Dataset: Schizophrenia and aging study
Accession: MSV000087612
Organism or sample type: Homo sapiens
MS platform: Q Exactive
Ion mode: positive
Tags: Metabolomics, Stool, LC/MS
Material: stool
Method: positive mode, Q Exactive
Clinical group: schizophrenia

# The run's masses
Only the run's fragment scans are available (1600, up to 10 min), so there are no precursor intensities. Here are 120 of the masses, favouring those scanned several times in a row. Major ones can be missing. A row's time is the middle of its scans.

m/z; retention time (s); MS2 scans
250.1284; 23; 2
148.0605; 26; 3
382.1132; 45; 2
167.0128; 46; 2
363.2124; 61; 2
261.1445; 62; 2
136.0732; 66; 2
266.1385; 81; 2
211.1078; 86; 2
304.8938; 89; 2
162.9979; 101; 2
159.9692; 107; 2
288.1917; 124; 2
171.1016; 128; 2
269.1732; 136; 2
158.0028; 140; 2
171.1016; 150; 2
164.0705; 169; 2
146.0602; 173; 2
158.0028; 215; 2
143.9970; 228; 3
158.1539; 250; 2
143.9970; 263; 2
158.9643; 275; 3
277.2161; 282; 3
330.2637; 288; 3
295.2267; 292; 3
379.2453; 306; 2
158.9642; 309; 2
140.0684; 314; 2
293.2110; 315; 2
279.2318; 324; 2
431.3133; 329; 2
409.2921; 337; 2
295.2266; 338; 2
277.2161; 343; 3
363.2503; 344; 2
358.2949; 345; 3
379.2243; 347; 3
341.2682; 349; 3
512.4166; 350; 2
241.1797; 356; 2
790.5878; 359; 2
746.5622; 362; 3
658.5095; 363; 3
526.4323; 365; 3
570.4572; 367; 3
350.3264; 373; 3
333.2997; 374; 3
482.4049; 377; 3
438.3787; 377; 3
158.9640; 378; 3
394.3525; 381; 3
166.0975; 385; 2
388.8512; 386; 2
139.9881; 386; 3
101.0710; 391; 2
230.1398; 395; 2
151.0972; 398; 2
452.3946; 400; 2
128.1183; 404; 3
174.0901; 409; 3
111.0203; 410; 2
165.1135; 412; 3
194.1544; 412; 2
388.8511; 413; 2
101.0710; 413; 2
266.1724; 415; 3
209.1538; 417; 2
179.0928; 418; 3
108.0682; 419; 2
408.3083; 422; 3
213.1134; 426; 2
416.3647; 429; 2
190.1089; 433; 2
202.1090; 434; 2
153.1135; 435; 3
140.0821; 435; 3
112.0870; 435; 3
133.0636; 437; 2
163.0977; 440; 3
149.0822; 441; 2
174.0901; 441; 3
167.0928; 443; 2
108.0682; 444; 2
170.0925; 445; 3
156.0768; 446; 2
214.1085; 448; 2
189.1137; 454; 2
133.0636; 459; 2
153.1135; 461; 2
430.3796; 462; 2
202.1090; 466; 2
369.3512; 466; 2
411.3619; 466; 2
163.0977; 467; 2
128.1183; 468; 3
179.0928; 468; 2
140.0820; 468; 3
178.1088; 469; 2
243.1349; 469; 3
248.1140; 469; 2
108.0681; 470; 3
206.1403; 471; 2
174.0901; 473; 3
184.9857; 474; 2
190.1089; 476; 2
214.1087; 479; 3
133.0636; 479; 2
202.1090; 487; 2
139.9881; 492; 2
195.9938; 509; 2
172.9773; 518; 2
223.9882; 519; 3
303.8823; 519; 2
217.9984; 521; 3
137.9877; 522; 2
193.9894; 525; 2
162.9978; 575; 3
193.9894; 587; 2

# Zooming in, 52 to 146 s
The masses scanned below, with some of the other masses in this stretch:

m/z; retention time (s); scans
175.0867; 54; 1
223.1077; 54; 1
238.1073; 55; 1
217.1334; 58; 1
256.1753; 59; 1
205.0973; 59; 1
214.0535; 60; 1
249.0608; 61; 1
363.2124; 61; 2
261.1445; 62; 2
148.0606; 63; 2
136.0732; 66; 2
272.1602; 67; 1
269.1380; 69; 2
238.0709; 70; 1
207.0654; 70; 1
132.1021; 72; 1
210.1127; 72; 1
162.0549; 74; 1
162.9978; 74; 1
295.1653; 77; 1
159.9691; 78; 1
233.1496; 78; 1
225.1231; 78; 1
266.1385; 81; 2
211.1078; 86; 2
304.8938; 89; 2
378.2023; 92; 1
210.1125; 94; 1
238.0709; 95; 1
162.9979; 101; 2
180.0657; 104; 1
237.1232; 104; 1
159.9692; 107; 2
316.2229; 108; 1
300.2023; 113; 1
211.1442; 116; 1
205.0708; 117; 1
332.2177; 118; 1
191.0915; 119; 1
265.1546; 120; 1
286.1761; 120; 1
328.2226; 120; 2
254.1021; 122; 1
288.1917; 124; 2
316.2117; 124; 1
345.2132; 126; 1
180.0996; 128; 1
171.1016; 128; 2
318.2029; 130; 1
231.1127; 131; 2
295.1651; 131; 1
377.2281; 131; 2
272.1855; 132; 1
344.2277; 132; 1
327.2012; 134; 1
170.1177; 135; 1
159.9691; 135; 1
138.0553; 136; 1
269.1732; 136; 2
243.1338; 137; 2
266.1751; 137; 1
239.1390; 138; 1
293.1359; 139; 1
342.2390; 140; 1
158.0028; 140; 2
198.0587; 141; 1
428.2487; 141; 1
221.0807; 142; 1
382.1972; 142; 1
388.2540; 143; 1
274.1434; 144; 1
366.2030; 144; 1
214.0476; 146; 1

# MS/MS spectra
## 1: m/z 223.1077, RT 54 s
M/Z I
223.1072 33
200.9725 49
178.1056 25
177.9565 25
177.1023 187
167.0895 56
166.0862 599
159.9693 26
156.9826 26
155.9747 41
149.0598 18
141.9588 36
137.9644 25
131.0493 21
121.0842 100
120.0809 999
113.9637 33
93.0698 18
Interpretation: Assigned product ions: 177.1023 C10H13N2O+, 166.0862 C9H12NO2+, 120.0809 C8H10N+. Putatively Glycyl-L-phenylalanine (C11H14N2O3, [M+H]+): NCC(=O)NC(Cc1ccccc1)C(=O)O. Belongs to Organic acids and derivatives / Carboxylic acids and derivatives.

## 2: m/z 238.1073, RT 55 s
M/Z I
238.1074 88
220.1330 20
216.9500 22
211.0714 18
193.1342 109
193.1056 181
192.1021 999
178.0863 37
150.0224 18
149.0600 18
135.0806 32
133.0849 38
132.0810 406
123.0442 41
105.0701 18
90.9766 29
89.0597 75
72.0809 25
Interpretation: Assigned ions: 192.1021 C11H14NO2+, 132.0810 C9H10N+, 89.0597 C4H9O2+. Likely formula C12H15NO4 ([M+H]+, ion C12H16NO4+). Confidence 0.98.

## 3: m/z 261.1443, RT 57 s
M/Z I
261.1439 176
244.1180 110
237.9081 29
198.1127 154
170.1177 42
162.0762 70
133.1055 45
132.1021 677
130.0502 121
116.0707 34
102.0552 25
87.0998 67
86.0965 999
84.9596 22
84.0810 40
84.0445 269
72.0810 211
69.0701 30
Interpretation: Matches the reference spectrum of gamma-Glutamylleucine. Formula C11H20N2O5, ion [M+H]+, structure CC(C)CC(NC(=O)CCC(N)C(=O)O)C(=O)O. Regioisomers cannot be ruled out by MS2. (Carboxylic acids and derivatives)

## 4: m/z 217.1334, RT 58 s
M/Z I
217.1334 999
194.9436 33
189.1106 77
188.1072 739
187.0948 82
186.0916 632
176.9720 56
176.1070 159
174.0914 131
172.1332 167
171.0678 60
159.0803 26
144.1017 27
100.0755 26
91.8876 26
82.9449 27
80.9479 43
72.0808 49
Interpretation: Assigned ions: 188.1072 C12H14NO+, 186.0916 C12H12NO+, 176.1070 C11H14NO+, 174.0914 C11H12NO+. Likely formula C13H16N2O ([M+H]+, ion C13H17N2O+). Confidence 0.99.
Structure candidates for C13H16N2O [M+H]+, most likely first:
  CC1c2c(O)ccc3[nH]cc(c23)CCN1C: 0.33
  COc1ccc2[nH]cc3c2c1CN(C)CC3 (in silico): 0.04
  something else: 0.63

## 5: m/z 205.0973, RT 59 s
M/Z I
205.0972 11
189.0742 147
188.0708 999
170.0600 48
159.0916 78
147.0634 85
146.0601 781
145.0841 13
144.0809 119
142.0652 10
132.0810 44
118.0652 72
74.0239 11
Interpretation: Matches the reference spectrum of Tryptophan. Formula C11H12N2O2, ion [M+H]+, structure NC(Cc1c[nH]c2ccccc12)C(=O)O. The isomer O=C(O)CNCc1c[nH]c2ccccc12 fits about as well. Belongs to Organoheterocyclic compounds > Indoles and derivatives.

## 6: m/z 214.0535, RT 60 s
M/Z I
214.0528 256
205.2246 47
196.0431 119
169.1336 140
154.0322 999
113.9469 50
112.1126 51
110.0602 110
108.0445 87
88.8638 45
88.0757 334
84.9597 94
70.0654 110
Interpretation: Losses from the precursor: H2O to 196.0431, C2H4O2 to 154.0322. Assigned product ions: 196.0431 C9H10NO2S+, 154.0322 C7H8NOS+, 110.0602 C6H8NO+, 108.0445 C6H6NO+, 70.0654 C4H8N+. Tentatively N-(4-hydroxy-3-methylsulfinylphenyl)acetamide, CC(=O)Nc1ccc(O)c(S(C)=O)c1 (C9H11NO3S, [M+H]+). Confidence 0.62.
Structure candidates for C9H11NO3S [M+H]+, most likely first:
  N-(4-hydroxy-3-methylsulfinylphenyl)acetamide, CC(=O)Nc1ccc(O)c(S(C)=O)c1: 0.62
  something else: 0.38

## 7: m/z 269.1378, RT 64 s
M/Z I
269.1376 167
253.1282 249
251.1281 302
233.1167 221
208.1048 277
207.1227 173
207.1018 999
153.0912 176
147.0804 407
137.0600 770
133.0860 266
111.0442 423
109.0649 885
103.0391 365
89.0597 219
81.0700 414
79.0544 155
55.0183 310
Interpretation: Assigned product ions: 207.1018 C12H15O3+, 137.0600 C8H9O2+, 111.0442 C6H7O2+, 109.0649 C7H9O+. Ion formula C14H21O5+; adduct and structure open. Confidence 0.97.

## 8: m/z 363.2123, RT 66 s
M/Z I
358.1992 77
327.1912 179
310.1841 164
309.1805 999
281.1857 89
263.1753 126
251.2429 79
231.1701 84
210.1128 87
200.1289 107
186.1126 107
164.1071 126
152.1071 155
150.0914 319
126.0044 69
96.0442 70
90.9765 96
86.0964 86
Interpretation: Losses from the precursor: 2 H2O to 327.1912, 3 H2O to 309.1805. Likely formula C16H30N2O7 ([M+H]+, ion C16H31N2O7+). Confidence 0.72.

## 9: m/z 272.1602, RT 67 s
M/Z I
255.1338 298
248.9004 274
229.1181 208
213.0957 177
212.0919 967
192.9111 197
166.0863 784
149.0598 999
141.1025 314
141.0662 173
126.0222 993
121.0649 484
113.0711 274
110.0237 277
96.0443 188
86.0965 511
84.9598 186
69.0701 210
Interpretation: Losses from the precursor: NH3 to 255.1338. Ion formula probably C12H22N3O4+. Confidence 0.55.

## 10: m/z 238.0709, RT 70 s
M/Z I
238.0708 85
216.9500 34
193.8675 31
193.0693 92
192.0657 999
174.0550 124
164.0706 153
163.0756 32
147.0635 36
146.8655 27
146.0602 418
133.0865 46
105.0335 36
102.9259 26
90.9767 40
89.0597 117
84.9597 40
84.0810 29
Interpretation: Peaks explained: 192.0657 C10H10NO3+, 164.0706 C9H10NO2+, 146.0602 C9H8NO+. Likely formula C11H11NO5 ([M+H]+, ion C11H12NO5+). Confidence 0.97.

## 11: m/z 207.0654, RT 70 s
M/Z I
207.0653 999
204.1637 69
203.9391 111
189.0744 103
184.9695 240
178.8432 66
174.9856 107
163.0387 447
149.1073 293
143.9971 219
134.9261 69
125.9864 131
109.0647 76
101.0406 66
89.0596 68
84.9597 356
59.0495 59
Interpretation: Fragments with one fitting formula: 109.0647 C7H9O+, 59.0495 C3H7O+.

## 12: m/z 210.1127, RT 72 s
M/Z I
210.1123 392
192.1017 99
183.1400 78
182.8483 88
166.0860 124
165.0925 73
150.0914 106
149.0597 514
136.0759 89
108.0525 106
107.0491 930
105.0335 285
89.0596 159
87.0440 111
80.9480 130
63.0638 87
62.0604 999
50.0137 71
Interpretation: Likely formula C11H15NO3 ([M+H]+, ion C11H16NO3+). Confidence 0.91.
Structure candidates for C11H15NO3 [M+H]+, most likely first:
  N-(2-hydroxyethyl)-3-(4-hydroxyphenyl)propanamide, O=C(CCc1ccc(O)cc1)NCCO: 0.28
  NCCOC(=O)CCc1ccc(O)cc1 (in silico): 0.11
  something else: 0.61

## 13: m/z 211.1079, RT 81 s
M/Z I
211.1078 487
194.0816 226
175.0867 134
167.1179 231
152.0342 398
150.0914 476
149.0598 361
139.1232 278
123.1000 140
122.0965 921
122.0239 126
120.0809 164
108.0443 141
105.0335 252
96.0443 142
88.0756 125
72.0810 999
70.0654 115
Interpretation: Fragment formulas: 152.0342 C7H6NO3+, 150.0914 C9H12NO+, 122.0965 C8H12N+, 72.0810 C4H10N+. Likely formula C10H14N2O3 ([M+H]+, ion C10H15N2O3+). Confidence 0.89.
Structure candidates for C10H14N2O3 [M+H]+, most likely first:
  NCCCCn1c(C=O)ccc1C(=O)O (in silico): 0.12
  something else: 0.88

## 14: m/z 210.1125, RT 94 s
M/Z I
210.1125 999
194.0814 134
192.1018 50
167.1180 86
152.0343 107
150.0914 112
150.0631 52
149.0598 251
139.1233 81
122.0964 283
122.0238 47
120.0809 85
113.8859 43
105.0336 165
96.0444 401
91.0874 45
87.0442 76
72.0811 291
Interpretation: Ion formula C11H16NO3+; adduct and structure open. Confidence 0.92.

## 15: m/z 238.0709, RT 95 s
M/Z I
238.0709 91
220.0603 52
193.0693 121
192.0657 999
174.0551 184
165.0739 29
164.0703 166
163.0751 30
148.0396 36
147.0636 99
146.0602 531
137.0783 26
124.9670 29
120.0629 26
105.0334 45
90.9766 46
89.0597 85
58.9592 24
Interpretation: Likely formula C11H11NO5 ([M+H]+, ion C11H12NO5+). Confidence 0.97.

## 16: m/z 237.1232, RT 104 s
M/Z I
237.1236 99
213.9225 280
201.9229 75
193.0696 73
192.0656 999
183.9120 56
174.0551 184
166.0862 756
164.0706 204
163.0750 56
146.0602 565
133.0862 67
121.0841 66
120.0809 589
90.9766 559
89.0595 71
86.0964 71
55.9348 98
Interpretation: Ion formula C12H17N2O3+; adduct and structure open. Confidence 1.00. Likely class: Carboxylic acids and derivatives.
Structure candidates for C12H16N2O3 [M+H]+, most likely first:
  Ala-phe, CC(N)C(=O)NC(Cc1ccccc1)C(=O)O: 0.29
  2-(ethylcarbamoylamino)-3-phenylpropanoic acid, CCNC(=O)NC(Cc1ccccc1)C(=O)O: 0.08
  beta-Ala-Phe, NCCC(=O)NC(Cc1ccccc1)C(=O)O: 0.03
  something else: 0.60

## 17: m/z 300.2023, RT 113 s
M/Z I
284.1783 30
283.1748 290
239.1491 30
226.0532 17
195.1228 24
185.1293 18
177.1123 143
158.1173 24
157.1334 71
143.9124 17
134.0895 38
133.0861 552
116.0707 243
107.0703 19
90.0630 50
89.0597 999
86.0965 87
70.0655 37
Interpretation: Ion formula C12H30NO7+; adduct and structure open. Confidence 1.00. Likely class: Organooxygen compounds.

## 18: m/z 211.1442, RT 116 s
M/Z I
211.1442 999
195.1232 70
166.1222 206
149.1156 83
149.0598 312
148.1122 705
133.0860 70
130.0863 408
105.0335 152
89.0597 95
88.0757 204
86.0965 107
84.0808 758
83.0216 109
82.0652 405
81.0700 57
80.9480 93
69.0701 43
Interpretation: Fragment formulas: 148.1122 C10H14N+, 84.0808 C5H10N+. Ion formula C11H19N2O2+; adduct and structure open. Confidence 1.00.
Structure candidates for C11H18N2O2 [M+H]+, most likely first:
  NC(CCCCNC1=CC=CC1)C(=O)O (in silico): 0.11
  NC(CCCCN1C=CC=CC1)C(=O)O (in silico): 0.06
  something else: 0.83

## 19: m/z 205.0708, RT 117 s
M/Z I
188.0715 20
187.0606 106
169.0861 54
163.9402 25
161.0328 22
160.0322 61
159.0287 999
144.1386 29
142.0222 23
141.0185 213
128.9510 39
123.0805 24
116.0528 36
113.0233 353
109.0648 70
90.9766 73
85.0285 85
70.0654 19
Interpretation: Likely formula C8H12O6 ([M+H]+, ion C8H13O6+). Confidence 0.97.

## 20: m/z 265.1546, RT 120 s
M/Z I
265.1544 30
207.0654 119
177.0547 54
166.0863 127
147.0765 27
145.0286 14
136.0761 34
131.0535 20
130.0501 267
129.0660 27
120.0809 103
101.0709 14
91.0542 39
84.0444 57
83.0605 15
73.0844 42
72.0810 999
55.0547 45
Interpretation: Diagnostic: 120.0809 phenylalanine immonium, 72.0810 valine immonium. Level 3: C14H20N2O3 | [M+H]+ | Valylphenylalanine or isomer | CC(C)C(N)C(=O)NC(Cc1ccccc1)C(=O)O

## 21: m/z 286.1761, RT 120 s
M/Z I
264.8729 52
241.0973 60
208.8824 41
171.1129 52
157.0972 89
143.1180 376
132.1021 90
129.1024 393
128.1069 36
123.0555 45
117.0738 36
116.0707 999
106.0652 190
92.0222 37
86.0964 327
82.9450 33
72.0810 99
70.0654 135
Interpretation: Likely formula C13H23N3O4 ([M+H]+, ion C13H24N3O4+). Confidence 0.98. Likely class: Carboxylic acids and derivatives.
Structure candidates for C13H23N3O4 [M+H]+, most likely first:
  Gly-Ile-Pro, CCC(C)C(NC(=O)CN)C(=O)N1CCCC1C(=O)O: 0.50
  Gly-Leu-Pro, CC(C)CC(NC(=O)CN)C(=O)N1CCCC1C(=O)O: 0.07
  something else: 0.43

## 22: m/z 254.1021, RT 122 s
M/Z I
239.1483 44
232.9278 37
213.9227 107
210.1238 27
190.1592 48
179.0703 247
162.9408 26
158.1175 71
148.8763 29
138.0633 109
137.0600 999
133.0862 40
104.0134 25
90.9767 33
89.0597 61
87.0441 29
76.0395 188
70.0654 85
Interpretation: Likely formula C12H15NO5 ([M+H]+, ion C12H16NO5+). Confidence 0.93. Likely class: Carboxylic acids and derivatives.
Structure candidates for C12H15NO5 [M+H]+, most likely first:
  2-[3-(4-hydroxy-3-methoxyphenyl)propanoylamino]acetic acid, COc1cc(CCC(=O)NCC(=O)O)ccc1O (in silico): 0.15
  something else: 0.85

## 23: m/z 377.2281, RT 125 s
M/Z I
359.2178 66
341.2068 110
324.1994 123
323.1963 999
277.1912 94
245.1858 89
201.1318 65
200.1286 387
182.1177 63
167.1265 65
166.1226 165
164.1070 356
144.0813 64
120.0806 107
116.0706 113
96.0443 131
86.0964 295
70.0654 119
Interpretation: Likely formula C17H32N2O7 ([M+H]+, ion C17H33N2O7+). Confidence 0.87.

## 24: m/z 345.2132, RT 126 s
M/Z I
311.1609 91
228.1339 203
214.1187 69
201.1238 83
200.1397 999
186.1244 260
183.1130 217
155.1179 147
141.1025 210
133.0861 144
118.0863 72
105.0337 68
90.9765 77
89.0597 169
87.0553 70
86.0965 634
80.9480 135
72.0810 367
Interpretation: Assigned product ions: 200.1397 C9H18N3O2+, 86.0965 C5H12N+, 72.0810 C4H10N+. Likely formula C15H28N4O5 ([M+H]+, ion C15H29N4O5+). Confidence 0.93.

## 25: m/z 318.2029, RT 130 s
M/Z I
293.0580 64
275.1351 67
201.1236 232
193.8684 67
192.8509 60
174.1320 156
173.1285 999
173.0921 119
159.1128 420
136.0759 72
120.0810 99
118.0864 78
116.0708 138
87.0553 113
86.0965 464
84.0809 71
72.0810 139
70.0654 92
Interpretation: Assigned product ions: 201.1236 C9H17N2O3+, 173.1285 C8H17N2O2+, 159.1128 C7H15N2O2+, 86.0965 C5H12N+. Likely formula C14H27N3O5 ([M+H]+, ion C14H28N3O5+). Confidence 0.94. Likely class: Carboxylic acids and derivatives.
Structure candidates for C14H27N3O5 [M+H]+, most likely first:
  Ser-Ile-Val, CCC(C)C(NC(=O)C(N)CO)C(=O)NC(C(=O)O)C(C)C: 0.35
  Ser-Leu-Val, CC(C)CC(NC(=O)C(N)CO)C(=O)NC(C(=O)O)C(C)C: 0.11
  something else: 0.54

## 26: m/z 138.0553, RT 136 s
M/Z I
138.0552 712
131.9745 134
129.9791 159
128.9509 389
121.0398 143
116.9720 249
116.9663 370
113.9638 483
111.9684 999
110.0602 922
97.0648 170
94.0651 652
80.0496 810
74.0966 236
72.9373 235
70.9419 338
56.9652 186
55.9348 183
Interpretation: Losses from the precursor: CO to 110.0602, CO2 to 94.0651. Peaks explained: 110.0602 C6H8NO+, 80.0496 C5H6N+. Ion formula C7H8NO2+; adduct and structure open. Much of the strong signal is not assigned to this ion.

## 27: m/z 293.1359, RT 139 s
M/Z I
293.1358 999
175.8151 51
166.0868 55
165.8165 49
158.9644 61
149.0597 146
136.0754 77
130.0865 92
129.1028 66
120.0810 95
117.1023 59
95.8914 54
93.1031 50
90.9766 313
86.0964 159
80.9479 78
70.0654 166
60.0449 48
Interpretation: Fragments with one fitting formula: 136.0754 C8H10NO+, 130.0865 C6H12NO2+, 120.0810 C8H10N+, 86.0964 C5H12N+, 70.0654 C4H8N+. Commonly read as 136.0754 (tyrosine immonium), 120.0810 (phenylalanine immonium), 86.0964 (leucine or isoleucine immonium), though other structures fit.

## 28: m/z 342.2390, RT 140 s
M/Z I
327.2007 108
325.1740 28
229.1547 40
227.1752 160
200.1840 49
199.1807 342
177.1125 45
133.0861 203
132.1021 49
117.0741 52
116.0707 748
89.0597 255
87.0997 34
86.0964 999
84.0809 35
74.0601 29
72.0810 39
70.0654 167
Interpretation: Tentatively Ile-Ile-Pro, CCC(C)C(N)C(=O)NC(C(=O)N1CCCC1C(=O)O)C(C)CC or a related isomer (C17H31N3O4, [M+H]+). Confidence 0.52.
Structure candidates for C17H31N3O4 [M+H]+, most likely first:
  Ile-Ile-Pro, CCC(C)C(N)C(=O)NC(C(=O)N1CCCC1C(=O)O)C(C)CC: 0.25
  Ile-Leu-Pro, CCC(C)C(N)C(=O)NC(CC(C)C)C(=O)N1CCCC1C(=O)O: 0.08
  Leu-Ile-Pro, CCC(C)C(NC(=O)C(N)CC(C)C)C(=O)N1CCCC1C(=O)O: 0.05
  Leu-Leu-Pro, CC(C)CC(N)C(=O)NC(CC(C)C)C(=O)N1CCCC1C(=O)O: 0.05
  something else: 0.57

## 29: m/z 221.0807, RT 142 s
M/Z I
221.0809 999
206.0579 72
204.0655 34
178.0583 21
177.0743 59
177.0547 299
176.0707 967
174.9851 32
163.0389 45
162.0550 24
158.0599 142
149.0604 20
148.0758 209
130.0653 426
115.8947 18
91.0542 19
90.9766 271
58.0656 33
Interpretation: Ion formula probably C12H13O4+. This spectrum alone may not be enough to confirm it. Much of the strong signal is not assigned to this ion.

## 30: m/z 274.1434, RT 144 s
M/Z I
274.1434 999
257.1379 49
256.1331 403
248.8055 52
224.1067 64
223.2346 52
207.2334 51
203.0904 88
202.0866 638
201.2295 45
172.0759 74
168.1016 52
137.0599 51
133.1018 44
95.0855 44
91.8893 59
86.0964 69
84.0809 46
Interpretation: Losses from the precursor: H2O to 256.1331. Assigned ions: 256.1331 C16H18NO2+, 202.0866 C12H12NO2+, 172.0759 C11H10NO+, 86.0964 C5H12N+. Likely formula C16H19NO3 ([M+H]+, ion C16H20NO3+). Confidence 0.79. Likely class: Quinolines and derivatives.
Structure candidates, most likely first:
  Edulinine, COc1c(CC(O)C(C)(C)O)c(=O)n(C)c2ccccc12 as [M+H-H2O]+: 0.08
  Orijanone, COc1c(CC(=O)C(C)C)c(=O)n(C)c2ccccc12 as [M+H]+: 0.07
  COc1c2c(nc3c(C)cccc13)OC(C(C)(C)O)C2 as [M+H]+ (in silico): 0.04
  COc1c(CC2OC2(C)C)c(=O)n(C)c2ccccc12 as [M+H]+: 0.04
  something else: 0.77

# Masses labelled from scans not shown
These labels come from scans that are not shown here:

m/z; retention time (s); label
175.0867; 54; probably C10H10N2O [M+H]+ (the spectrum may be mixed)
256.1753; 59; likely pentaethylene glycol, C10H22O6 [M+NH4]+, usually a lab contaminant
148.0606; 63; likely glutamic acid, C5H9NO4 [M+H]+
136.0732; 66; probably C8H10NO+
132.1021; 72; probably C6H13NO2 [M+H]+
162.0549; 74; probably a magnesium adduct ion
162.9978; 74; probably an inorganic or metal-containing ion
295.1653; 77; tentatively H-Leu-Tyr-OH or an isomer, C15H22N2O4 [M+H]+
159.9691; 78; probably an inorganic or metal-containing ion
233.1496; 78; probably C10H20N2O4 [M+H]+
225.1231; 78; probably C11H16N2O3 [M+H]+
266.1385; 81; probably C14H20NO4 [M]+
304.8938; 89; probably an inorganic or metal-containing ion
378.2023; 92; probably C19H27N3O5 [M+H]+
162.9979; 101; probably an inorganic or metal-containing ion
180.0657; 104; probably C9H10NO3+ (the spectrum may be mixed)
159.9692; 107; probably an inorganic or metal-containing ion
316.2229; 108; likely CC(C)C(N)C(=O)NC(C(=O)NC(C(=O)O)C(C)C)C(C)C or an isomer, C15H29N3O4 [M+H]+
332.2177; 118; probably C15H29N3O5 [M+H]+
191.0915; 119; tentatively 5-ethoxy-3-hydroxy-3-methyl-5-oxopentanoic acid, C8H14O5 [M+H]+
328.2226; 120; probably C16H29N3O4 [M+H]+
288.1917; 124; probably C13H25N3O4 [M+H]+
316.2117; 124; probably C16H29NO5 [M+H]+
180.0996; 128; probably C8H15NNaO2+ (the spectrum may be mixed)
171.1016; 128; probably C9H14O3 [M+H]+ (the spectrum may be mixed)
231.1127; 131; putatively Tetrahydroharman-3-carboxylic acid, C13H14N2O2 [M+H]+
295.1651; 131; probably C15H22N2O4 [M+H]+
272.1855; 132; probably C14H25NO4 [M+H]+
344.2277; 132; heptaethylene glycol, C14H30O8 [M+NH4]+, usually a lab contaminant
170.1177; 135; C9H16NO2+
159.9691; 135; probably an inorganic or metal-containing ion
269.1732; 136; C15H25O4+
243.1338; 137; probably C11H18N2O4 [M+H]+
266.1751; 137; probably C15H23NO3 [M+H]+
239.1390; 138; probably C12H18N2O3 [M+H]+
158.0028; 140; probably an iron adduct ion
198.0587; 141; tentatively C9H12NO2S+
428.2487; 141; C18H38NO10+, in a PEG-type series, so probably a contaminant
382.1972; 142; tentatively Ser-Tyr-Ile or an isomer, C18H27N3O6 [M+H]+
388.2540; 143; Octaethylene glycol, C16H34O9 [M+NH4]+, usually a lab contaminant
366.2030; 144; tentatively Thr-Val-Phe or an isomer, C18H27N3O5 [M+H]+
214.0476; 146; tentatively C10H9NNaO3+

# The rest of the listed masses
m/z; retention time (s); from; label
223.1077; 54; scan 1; putatively Glycyl-L-phenylalanine, C11H14N2O3 [M+H]+
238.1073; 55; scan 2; probably C12H15NO4 [M+H]+
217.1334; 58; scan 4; probably C13H16N2O [M+H]+
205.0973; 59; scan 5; putatively Tryptophan or an isomer, C11H12N2O2 [M+H]+
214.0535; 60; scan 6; tentatively N-(4-hydroxy-3-methylsulfinylphenyl)acetamide, C9H11NO3S [M+H]+
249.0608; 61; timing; probably [M+2Na-H]+ of the molecule that gives 205.0973 (putatively Tryptophan or an isomer)
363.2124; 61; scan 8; probably C16H30N2O7 [M+H]+
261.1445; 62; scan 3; putatively gamma-Glutamylleucine or an isomer, C11H20N2O5 [M+H]+
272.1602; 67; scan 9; tentatively C12H22N3O4+
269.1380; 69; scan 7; C14H21O5+
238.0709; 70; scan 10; probably C11H11NO5 [M+H]+
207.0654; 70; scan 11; no label
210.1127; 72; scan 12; probably C11H15NO3 [M+H]+
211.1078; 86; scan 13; probably C10H14N2O3 [M+H]+
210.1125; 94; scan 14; C11H16NO3+
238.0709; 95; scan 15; probably C11H11NO5 [M+H]+
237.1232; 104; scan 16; C12H17N2O3+
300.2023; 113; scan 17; C12H30NO7+
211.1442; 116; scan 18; C11H19N2O2+
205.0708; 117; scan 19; probably C8H12O6 [M+H]+
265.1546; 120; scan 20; tentatively Valylphenylalanine or an isomer, C14H20N2O3 [M+H]+
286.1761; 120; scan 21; probably C13H23N3O4 [M+H]+
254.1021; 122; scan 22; probably C12H15NO5 [M+H]+
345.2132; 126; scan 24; probably C15H28N4O5 [M+H]+
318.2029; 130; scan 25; probably C14H27N3O5 [M+H]+
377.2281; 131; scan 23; probably C17H32N2O7 [M+H]+
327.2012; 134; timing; probably [M+H]+ of the molecule that gives 344.2277 (heptaethylene glycol), usually a lab contaminant
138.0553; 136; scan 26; probably C7H8NO2+ (the spectrum may be mixed)
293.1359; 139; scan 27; no label
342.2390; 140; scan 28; tentatively Ile-Ile-Pro or an isomer, C17H31N3O4 [M+H]+
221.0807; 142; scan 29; tentatively C12H13O4+ (the spectrum may be mixed)
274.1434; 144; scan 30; probably C16H19NO3 [M+H]+

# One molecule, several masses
- At 59 s, 2 masses probably come from one molecule, putatively Tryptophan or an isomer (C11H12N2O2): 205.0973 [M+H]+ and 249.0608 [M+2Na-H]+.
- At 132 s, 2 masses probably come from one molecule, heptaethylene glycol (C14H30O8), usually a lab contaminant: 344.2277 [M+NH4]+ and 327.2012 [M+H]+.